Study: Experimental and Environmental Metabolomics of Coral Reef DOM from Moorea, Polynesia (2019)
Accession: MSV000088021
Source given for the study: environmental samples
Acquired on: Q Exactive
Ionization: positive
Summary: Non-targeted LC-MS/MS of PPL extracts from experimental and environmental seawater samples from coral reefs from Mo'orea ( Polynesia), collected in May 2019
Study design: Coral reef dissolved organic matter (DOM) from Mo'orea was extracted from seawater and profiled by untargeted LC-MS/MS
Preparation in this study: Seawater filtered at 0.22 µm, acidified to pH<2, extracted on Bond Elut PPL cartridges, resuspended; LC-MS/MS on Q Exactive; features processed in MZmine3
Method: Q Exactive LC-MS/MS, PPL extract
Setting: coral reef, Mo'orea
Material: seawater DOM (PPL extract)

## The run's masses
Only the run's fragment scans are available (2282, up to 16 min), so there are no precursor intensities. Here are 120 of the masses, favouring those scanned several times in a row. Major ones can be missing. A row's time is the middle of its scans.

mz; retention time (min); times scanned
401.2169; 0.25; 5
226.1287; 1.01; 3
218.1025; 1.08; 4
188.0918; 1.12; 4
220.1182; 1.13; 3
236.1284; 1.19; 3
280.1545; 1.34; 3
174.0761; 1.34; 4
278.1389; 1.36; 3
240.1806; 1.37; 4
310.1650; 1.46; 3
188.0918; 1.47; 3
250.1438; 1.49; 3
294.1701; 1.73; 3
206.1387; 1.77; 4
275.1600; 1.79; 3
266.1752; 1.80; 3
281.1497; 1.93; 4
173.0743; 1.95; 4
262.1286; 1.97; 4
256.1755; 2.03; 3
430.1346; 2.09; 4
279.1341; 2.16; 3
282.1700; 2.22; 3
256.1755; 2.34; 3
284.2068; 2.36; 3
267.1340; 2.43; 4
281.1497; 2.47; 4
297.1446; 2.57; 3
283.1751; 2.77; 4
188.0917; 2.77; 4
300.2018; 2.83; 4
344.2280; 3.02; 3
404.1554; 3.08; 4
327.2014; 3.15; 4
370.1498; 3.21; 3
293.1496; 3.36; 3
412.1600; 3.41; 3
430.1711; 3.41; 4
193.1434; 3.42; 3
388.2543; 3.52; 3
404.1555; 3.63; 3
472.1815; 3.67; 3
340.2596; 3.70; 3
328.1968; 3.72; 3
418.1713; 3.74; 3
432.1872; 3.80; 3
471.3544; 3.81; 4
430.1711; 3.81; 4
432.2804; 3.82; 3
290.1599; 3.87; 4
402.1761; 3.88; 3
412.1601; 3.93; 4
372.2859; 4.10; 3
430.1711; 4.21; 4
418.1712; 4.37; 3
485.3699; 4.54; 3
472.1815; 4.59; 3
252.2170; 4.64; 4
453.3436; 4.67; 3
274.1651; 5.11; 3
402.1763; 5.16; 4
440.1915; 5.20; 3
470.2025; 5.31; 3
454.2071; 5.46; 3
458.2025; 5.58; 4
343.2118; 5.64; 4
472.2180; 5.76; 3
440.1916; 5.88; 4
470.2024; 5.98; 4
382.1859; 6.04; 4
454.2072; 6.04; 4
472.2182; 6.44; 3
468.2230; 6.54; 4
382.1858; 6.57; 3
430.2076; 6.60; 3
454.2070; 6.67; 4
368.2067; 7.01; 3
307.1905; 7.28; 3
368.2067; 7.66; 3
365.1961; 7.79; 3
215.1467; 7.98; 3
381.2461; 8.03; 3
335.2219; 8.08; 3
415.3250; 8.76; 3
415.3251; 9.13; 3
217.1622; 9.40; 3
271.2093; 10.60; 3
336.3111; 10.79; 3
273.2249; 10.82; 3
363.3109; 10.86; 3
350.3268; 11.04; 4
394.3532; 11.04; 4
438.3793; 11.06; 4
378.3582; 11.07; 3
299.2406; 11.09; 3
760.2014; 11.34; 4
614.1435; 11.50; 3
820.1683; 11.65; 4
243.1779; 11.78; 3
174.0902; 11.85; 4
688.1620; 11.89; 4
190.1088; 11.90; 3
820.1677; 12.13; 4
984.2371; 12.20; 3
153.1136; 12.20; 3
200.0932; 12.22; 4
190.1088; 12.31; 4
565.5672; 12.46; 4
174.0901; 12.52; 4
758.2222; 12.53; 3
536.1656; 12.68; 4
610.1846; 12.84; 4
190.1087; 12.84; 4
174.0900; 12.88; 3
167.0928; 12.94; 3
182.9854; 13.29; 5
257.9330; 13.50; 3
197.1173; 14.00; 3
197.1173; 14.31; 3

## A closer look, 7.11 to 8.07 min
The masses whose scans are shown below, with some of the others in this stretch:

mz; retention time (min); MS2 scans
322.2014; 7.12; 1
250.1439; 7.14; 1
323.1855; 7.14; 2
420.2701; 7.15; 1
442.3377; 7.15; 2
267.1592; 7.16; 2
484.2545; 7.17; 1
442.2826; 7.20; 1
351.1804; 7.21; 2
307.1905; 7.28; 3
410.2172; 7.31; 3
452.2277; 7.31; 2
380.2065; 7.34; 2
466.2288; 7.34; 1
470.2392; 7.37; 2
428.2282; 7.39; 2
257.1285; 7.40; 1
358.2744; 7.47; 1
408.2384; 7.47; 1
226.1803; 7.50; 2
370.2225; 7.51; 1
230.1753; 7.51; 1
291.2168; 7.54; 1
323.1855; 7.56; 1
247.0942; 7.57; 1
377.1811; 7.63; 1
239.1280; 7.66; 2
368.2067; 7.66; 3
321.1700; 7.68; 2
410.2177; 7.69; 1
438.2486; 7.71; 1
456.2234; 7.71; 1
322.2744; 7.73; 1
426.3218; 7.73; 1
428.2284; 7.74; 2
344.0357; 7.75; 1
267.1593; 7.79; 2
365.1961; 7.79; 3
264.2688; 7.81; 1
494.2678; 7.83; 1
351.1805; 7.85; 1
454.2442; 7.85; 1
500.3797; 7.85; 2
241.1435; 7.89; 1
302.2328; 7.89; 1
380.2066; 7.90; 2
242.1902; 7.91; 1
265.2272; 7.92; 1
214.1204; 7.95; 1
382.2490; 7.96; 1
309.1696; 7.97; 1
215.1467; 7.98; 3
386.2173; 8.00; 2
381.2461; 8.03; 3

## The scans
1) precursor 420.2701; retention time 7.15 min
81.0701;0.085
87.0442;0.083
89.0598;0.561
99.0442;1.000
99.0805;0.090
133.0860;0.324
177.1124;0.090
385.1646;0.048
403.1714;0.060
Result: Small ions: 133.0860 C6H13O3+, 99.0805 C6H11O+, 99.0442 C5H7O2+, 89.0598 C4H9O2+, 87.0442 C4H7O2+, 81.0701 C6H9+. Candidate ion formulas, none certain: C19H38N3O7+ 0.09. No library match.

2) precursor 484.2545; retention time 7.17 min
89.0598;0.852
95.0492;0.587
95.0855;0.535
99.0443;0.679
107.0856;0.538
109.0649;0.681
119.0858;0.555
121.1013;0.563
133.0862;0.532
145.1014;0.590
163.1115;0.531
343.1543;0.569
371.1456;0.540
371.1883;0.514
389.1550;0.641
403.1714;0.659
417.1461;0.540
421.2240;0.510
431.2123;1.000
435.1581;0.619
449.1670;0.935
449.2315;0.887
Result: Likely formula C24H34O9 ([M+NH4]+, ion C24H38NO9+). A better scan would help confirm this. Estimated probability 0.92.
Peak formulas, by exact mass: 421.2240 C23H33O7+ loss of CH5NO2; 163.1115 C11H15O+; 145.1014 C11H13+; 133.0862 C6H13O3+; 121.1013 C9H13+; 119.0858 C9H11+; 109.0649 C7H9O+; 107.0856 C8H11+; 99.0443 C5H7O2+; 95.0855 C7H11+; 95.0492 C6H7O+; 89.0598 C4H9O2+

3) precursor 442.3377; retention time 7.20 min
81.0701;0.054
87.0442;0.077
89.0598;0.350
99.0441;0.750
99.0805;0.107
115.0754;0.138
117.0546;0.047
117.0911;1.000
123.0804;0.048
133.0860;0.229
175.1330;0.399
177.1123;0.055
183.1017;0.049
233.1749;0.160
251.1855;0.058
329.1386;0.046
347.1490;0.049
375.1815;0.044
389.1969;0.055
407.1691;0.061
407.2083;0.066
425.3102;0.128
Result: Tentatively PPG (7), CC(O)COC(C)COC(C)COC(C)COC(C)COC(C)COC(C)CO or a related isomer (C21H44O8, [M+NH4]+). Estimated probability 0.57.
Peak formulas, by exact mass: 425.3102 C21H45O8+ loss of NH3; 251.1855 C12H27O5+; 233.1749 C12H25O4+; 183.1017 C10H15O3+; 177.1123 C8H17O4+; 175.1330 C9H19O3+; 133.0860 C6H13O3+; 123.0804 C8H11O+; 117.0911 C6H13O2+; 117.0546 C5H9O3+; 115.0754 C6H11O2+; 99.0805 C6H11O+; 99.0441 C5H7O2+; 89.0598 C4H9O2+; 87.0442 C4H7O2+; 81.0701 C6H9+
Candidates for C21H44O8 [M+NH4]+, with the chance of each: 0.08 PPG (7), CC(O)COC(C)COC(C)COC(C)COC(C)COC(C)COC(C)CO; 0.03 OCCCOCCCOCCCOCCCOCCCOCCCOCCCO; 0.89 none of these

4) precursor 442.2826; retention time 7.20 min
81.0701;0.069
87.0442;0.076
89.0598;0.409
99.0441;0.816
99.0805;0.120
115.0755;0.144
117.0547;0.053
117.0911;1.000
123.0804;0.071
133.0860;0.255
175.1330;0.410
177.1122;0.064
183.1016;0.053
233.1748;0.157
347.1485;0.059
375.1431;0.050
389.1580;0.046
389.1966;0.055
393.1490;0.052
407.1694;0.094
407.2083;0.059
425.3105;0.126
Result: Small ions: 133.0860 C6H13O3+, 123.0804 C8H11O+, 117.0911 C6H13O2+, 117.0547 C5H9O3+, 115.0755 C6H11O2+, 99.0805 C6H11O+, 99.0441 C5H7O2+, 89.0598 C4H9O2+, 87.0442 C4H7O2+, 81.0701 C6H9+. No confident formula. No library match.

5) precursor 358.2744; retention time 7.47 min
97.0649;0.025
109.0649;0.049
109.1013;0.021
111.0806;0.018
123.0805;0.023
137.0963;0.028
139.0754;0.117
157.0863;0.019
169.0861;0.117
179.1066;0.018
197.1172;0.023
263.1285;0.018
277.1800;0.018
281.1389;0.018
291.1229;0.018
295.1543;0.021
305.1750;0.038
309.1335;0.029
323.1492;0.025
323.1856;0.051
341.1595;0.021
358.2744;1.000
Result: Small ions: 157.0863 C8H13O3+, 137.0963 C9H13O+, 123.0805 C8H11O+, 111.0806 C7H11O+, 109.1013 C8H13+, 109.0649 C7H9O+, 97.0649 C6H9O+. No confident formula. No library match.

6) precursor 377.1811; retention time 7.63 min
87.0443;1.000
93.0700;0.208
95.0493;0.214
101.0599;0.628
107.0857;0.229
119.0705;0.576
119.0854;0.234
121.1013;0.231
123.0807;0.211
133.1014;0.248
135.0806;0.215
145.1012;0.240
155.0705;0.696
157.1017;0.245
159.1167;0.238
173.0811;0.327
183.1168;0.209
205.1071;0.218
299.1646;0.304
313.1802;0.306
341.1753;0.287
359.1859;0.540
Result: Tentative composition C17H29O9+. Estimated probability 0.67.
Peak formulas, by exact mass: 205.1071 C9H17O5+; 183.1168 C14H15+; 173.0811 C8H13O4+; 159.1167 C12H15+; 157.1017 C12H13+; 155.0705 C8H11O3+; 145.1012 C11H13+; 135.0806 C9H11O+; 133.1014 C10H13+; 123.0807 C8H11O+; 121.1013 C9H13+; 119.0854 C9H11+; 119.0705 C5H11O3+; 107.0857 C8H11+; 101.0599 C5H9O2+; 95.0493 C6H7O+; 93.0700 C7H9+; 87.0443 C4H7O2+

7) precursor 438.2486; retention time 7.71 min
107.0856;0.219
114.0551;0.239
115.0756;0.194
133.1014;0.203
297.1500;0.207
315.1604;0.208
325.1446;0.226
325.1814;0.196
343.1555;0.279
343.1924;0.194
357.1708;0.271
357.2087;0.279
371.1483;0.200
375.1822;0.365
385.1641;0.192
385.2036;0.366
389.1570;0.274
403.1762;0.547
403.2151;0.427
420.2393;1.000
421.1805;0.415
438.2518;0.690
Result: Losses from the precursor: H2O to 420.2393. Small ions: 133.1014 C10H13+, 115.0756 C6H11O2+, 114.0551 C5H8NO2+, 107.0856 C8H11+. No confident formula. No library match.

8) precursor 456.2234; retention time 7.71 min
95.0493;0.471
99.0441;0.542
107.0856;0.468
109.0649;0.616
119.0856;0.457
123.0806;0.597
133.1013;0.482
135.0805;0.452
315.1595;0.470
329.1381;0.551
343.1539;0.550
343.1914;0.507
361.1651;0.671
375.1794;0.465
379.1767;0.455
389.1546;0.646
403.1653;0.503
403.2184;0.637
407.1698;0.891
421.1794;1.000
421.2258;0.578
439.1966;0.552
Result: Composition C22H34NO9+; not identified further. Estimated probability 1.00.
Peak formulas, by exact mass: 439.1966 C22H31O9+ loss of NH3; 407.1698 C21H27O8+; 379.1767 C20H27O7+ loss of C2H7NO2; 375.1794 C21H27O6+; 361.1651 C20H25O6+; 343.1914 C21H27O4+; 343.1539 C20H23O5+; 329.1381 C19H21O5+; 315.1595 C19H23O4+; 135.0805 C9H11O+; 133.1013 C10H13+; 123.0806 C8H11O+; 119.0856 C9H11+; 109.0649 C7H9O+; 107.0856 C8H11+; 99.0441 C5H7O2+; 95.0493 C6H7O+

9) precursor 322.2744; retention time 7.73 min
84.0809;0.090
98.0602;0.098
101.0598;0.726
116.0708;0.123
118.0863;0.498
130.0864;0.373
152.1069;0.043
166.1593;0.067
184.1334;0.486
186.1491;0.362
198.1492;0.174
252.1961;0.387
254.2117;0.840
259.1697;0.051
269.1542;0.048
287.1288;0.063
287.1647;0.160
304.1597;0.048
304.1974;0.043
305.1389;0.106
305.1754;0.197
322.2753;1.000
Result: Likely formula C20H35NO2 ([M+H]+, ion C20H36NO2+). Estimated probability 0.88.
Peak formulas, by exact mass: 322.2753 C20H36NO2+ precursor; 254.2117 C15H28NO2+ loss of C5H8; 252.1961 C15H26NO2+ loss of C5H10; 198.1492 C11H20NO2+; 186.1491 C10H20NO2+; 184.1334 C10H18NO2+; 166.1593 C11H20N+; 152.1069 C9H14NO+; 130.0864 C6H12NO2+; 118.0863 C5H12NO2+; 116.0708 C5H10NO2+; 101.0598 C5H9O2+; 98.0602 C5H8NO+; 84.0809 C5H10N+

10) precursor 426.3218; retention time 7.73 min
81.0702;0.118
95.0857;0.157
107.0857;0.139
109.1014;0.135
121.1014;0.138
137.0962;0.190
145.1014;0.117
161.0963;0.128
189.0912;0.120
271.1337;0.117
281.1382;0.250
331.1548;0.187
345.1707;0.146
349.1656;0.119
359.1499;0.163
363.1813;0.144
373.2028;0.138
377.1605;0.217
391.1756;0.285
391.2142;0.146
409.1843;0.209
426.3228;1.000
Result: Tentative composition C24H44NO5+.

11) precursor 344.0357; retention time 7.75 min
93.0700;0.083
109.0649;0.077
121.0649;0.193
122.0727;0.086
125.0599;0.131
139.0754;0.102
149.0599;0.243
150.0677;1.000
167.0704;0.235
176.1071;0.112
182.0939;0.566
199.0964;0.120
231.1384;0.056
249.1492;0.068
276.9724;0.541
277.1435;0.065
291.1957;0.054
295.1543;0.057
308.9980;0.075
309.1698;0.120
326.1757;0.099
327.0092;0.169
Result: Losses from the precursor: NH3 to 327.0092. Small ions: 125.0599 C7H9O2+, 121.0649 C8H9O+, 109.0649 C7H9O+, 93.0700 C7H9+. Candidate ion formulas, none certain: C14H15ClNO5S+ 0.33. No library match.

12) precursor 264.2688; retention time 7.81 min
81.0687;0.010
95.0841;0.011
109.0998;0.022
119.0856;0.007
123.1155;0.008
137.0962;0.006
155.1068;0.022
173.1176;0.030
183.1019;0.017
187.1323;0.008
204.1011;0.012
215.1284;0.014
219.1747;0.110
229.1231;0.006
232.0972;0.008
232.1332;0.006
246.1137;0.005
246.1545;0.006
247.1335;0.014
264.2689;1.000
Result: Tentative composition C18H34N+. This ion alone may not settle the call.

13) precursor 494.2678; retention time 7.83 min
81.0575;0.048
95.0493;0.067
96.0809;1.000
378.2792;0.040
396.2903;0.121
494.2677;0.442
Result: Losses from the precursor: H3PO4 to 396.2903. Small ions: 96.0809 C6H10N+, 95.0493 C6H7O+. No confident formula. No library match.

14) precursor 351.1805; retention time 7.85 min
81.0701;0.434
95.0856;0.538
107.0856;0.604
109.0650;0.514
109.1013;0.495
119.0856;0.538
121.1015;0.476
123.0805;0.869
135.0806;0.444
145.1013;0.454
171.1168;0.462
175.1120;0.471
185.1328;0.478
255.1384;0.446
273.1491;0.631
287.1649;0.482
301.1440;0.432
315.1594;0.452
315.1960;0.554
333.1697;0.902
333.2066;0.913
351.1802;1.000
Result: Likely formula C19H26O6 ([M+H]+, ion C19H27O6+). Estimated probability 0.84.
Peak formulas, by exact mass: 351.1802 C19H27O6+ precursor; 333.1697 C19H25O5+ loss of H2O; 315.1594 C19H23O4+ loss of 2 H2O; 301.1440 C18H21O4+; 287.1649 C18H23O3+ loss of CH2O2 + H2O; 273.1491 C17H21O3+ loss of C2H6O3; 255.1384 C17H19O2+; 185.1328 C14H17+; 175.1120 C12H15O+; 171.1168 C13H15+; 145.1013 C11H13+; 135.0806 C9H11O+; 123.0805 C8H11O+; 121.1015 C9H13+; 119.0856 C9H11+; 109.1013 C8H13+; 109.0650 C7H9O+; 107.0856 C8H11+; 95.0856 C7H11+; 81.0701 C6H9+

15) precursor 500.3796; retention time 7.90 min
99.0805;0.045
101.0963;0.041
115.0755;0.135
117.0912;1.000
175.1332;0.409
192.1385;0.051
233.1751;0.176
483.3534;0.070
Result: Likely PPG (8), CC(O)COC(C)COC(C)COC(C)COC(C)COC(C)COC(C)COC(C)CO (C24H50O9, [M+NH4]+). Estimated probability 0.76. Class: Organooxygen compounds.
Peak formulas, by exact mass: 483.3534 C24H51O9+ loss of NH3; 233.1751 C12H25O4+; 192.1385 C12H18NO+; 175.1332 C9H19O3+; 117.0912 C6H13O2+; 115.0755 C6H11O2+; 101.0963 C6H13O+; 99.0805 C6H11O+
Candidates for C24H50O9 [M+NH4]+, with the chance of each: 0.76 PPG (8), CC(O)COC(C)COC(C)COC(C)COC(C)COC(C)COC(C)COC(C)CO; 0.05 OCCCOCCCOCCCOCCCOCCCOCCCOCCCOCCCO; 0.04 CC(O)COC(C)COC(C)COC(C)COCC(C)OCC(C)OCC(C)OCC(C)O; 0.15 none of these

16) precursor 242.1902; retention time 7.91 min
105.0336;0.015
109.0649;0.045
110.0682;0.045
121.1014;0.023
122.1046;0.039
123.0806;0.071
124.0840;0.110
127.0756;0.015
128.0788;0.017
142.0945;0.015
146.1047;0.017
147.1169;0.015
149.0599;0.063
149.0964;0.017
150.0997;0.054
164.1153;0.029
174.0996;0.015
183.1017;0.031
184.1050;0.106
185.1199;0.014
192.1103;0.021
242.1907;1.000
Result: Tentative composition C17H24N+. A better scan would help confirm this.

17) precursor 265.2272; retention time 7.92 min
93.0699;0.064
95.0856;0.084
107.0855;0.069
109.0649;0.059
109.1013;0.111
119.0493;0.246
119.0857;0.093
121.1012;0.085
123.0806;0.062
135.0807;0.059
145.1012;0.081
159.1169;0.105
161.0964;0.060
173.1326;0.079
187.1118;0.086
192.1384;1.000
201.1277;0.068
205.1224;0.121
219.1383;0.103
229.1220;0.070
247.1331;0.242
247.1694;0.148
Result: Tentative composition C16H29N2O+. This spectrum alone may not be enough to confirm it. Estimated probability 0.52.
Peak formulas, by exact mass: 192.1384 C12H18NO+ loss of C4H11N; 173.1326 C13H17+; 145.1012 C11H13+; 135.0807 C9H11O+; 123.0806 C8H11O+; 121.1012 C9H13+; 119.0857 C9H11+; 119.0493 C8H7O+; 109.1013 C8H13+; 109.0649 C7H9O+; 107.0855 C8H11+; 95.0856 C7H11+; 93.0699 C7H9+

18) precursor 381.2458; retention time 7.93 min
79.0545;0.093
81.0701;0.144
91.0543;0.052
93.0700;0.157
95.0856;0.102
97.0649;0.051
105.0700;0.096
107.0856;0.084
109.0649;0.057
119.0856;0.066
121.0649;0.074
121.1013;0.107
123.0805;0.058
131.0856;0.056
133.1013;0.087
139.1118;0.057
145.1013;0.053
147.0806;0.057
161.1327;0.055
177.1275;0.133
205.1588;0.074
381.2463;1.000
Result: Candidate ion formulas, none certain: C22H37O3S+ 0.55. Under C22H37O3S+: peaks explained: 205.1588 C14H21O+, 177.1275 C12H17O+, 161.1327 C12H17+, 147.0806 C10H11O+, 145.1013 C11H13+, 139.1118 C9H15O+, 133.1013 C10H13+, 131.0856 C10H11+, 123.0805 C8H11O+, 121.1013 C9H13+, 121.0649 C8H9O+, 119.0856 C9H11+, 109.0649 C7H9O+, 107.0856 C8H11+, 105.0700 C8H9+, 97.0649 C6H9O+, 95.0856 C7H11+, 93.0700 C7H9+, 91.0543 C7H7+, 81.0701 C6H9+, 79.0545 C6H7+. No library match.

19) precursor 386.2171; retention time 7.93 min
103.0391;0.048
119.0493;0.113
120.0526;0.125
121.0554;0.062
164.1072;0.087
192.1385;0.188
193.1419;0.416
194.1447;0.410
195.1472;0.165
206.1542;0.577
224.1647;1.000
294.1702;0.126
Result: Likely formula C19H31NO7 ([M+H]+, ion C19H32NO7+). A better scan would help confirm this. Estimated probability 0.82.
Peak formulas, by exact mass: 294.1702 C16H24NO4+ loss of C3H8O3; 224.1647 C13H22NO2+; 206.1542 C13H20NO+; 192.1385 C12H18NO+; 164.1072 C10H14NO+; 119.0493 C8H7O+; 103.0391 C4H7O3+

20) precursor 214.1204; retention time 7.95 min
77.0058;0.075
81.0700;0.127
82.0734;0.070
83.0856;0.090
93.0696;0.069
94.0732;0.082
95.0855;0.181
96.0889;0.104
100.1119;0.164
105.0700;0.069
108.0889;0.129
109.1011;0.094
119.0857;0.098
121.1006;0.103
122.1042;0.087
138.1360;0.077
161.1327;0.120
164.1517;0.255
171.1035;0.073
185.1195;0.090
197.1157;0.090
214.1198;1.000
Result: Tentative composition C12H17NNaO+. A better scan would help confirm this.

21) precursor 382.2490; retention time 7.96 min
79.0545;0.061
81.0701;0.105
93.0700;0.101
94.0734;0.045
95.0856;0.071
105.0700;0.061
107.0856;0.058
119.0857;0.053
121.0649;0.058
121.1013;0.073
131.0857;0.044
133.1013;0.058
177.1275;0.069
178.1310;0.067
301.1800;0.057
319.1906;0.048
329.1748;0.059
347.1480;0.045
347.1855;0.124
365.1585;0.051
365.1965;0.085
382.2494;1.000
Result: Small ions: 133.1013 C10H13+, 131.0857 C10H11+, 121.1013 C9H13+, 121.0649 C8H9O+, 119.0857 C9H11+, 107.0856 C8H11+, 105.0700 C8H9+, 95.0856 C7H11+, 93.0700 C7H9+, 81.0701 C6H9+, 79.0545 C6H7+. No confident formula. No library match.

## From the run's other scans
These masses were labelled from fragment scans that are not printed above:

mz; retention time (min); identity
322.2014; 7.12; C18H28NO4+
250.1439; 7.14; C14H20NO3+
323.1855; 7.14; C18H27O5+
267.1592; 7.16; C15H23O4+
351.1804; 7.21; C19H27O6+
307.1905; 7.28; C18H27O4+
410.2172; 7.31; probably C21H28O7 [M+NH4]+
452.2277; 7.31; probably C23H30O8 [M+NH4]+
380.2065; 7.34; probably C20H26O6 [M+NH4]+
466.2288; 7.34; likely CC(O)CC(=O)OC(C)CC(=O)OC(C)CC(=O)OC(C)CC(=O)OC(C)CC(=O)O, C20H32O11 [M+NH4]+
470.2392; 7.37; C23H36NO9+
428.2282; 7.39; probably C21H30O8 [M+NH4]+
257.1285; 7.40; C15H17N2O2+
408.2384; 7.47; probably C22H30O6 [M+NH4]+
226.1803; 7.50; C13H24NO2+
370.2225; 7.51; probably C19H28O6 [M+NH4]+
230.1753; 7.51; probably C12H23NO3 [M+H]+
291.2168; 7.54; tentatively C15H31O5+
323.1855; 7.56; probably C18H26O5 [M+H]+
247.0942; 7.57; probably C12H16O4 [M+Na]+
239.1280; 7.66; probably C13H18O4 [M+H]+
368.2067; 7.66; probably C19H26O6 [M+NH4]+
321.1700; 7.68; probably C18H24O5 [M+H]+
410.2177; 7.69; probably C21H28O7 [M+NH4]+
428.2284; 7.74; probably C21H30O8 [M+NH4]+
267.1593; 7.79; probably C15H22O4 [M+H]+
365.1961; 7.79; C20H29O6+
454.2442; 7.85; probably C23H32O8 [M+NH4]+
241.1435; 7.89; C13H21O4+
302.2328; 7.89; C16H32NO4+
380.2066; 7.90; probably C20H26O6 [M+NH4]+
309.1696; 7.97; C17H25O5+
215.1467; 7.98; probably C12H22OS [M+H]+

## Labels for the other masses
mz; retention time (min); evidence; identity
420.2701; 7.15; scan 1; unassigned
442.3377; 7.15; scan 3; tentatively PPG (7) or an isomer, C21H44O8 [M+NH4]+, usually a lab contaminant
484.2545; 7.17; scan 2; probably C24H34O9 [M+NH4]+
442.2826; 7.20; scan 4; unassigned
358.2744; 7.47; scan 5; unassigned
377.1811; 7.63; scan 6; tentatively C17H29O9+
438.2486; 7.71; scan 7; unassigned
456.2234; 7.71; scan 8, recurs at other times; C22H34NO9+ (perhaps background, or a peak's tail)
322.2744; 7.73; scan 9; probably C20H35NO2 [M+H]+
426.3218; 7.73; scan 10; tentatively C24H44NO5+
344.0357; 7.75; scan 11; unassigned
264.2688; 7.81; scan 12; tentatively C18H34N+
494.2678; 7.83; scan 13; unassigned
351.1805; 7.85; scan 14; probably C19H26O6 [M+H]+
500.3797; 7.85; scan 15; likely PPG (8), C24H50O9 [M+NH4]+, usually a lab contaminant
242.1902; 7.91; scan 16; tentatively C17H24N+
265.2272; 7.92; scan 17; tentatively C16H29N2O+
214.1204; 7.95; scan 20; tentatively C12H17NNaO+
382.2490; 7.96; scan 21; unassigned
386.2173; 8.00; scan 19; probably C19H31NO7 [M+H]+
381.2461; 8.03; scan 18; unassigned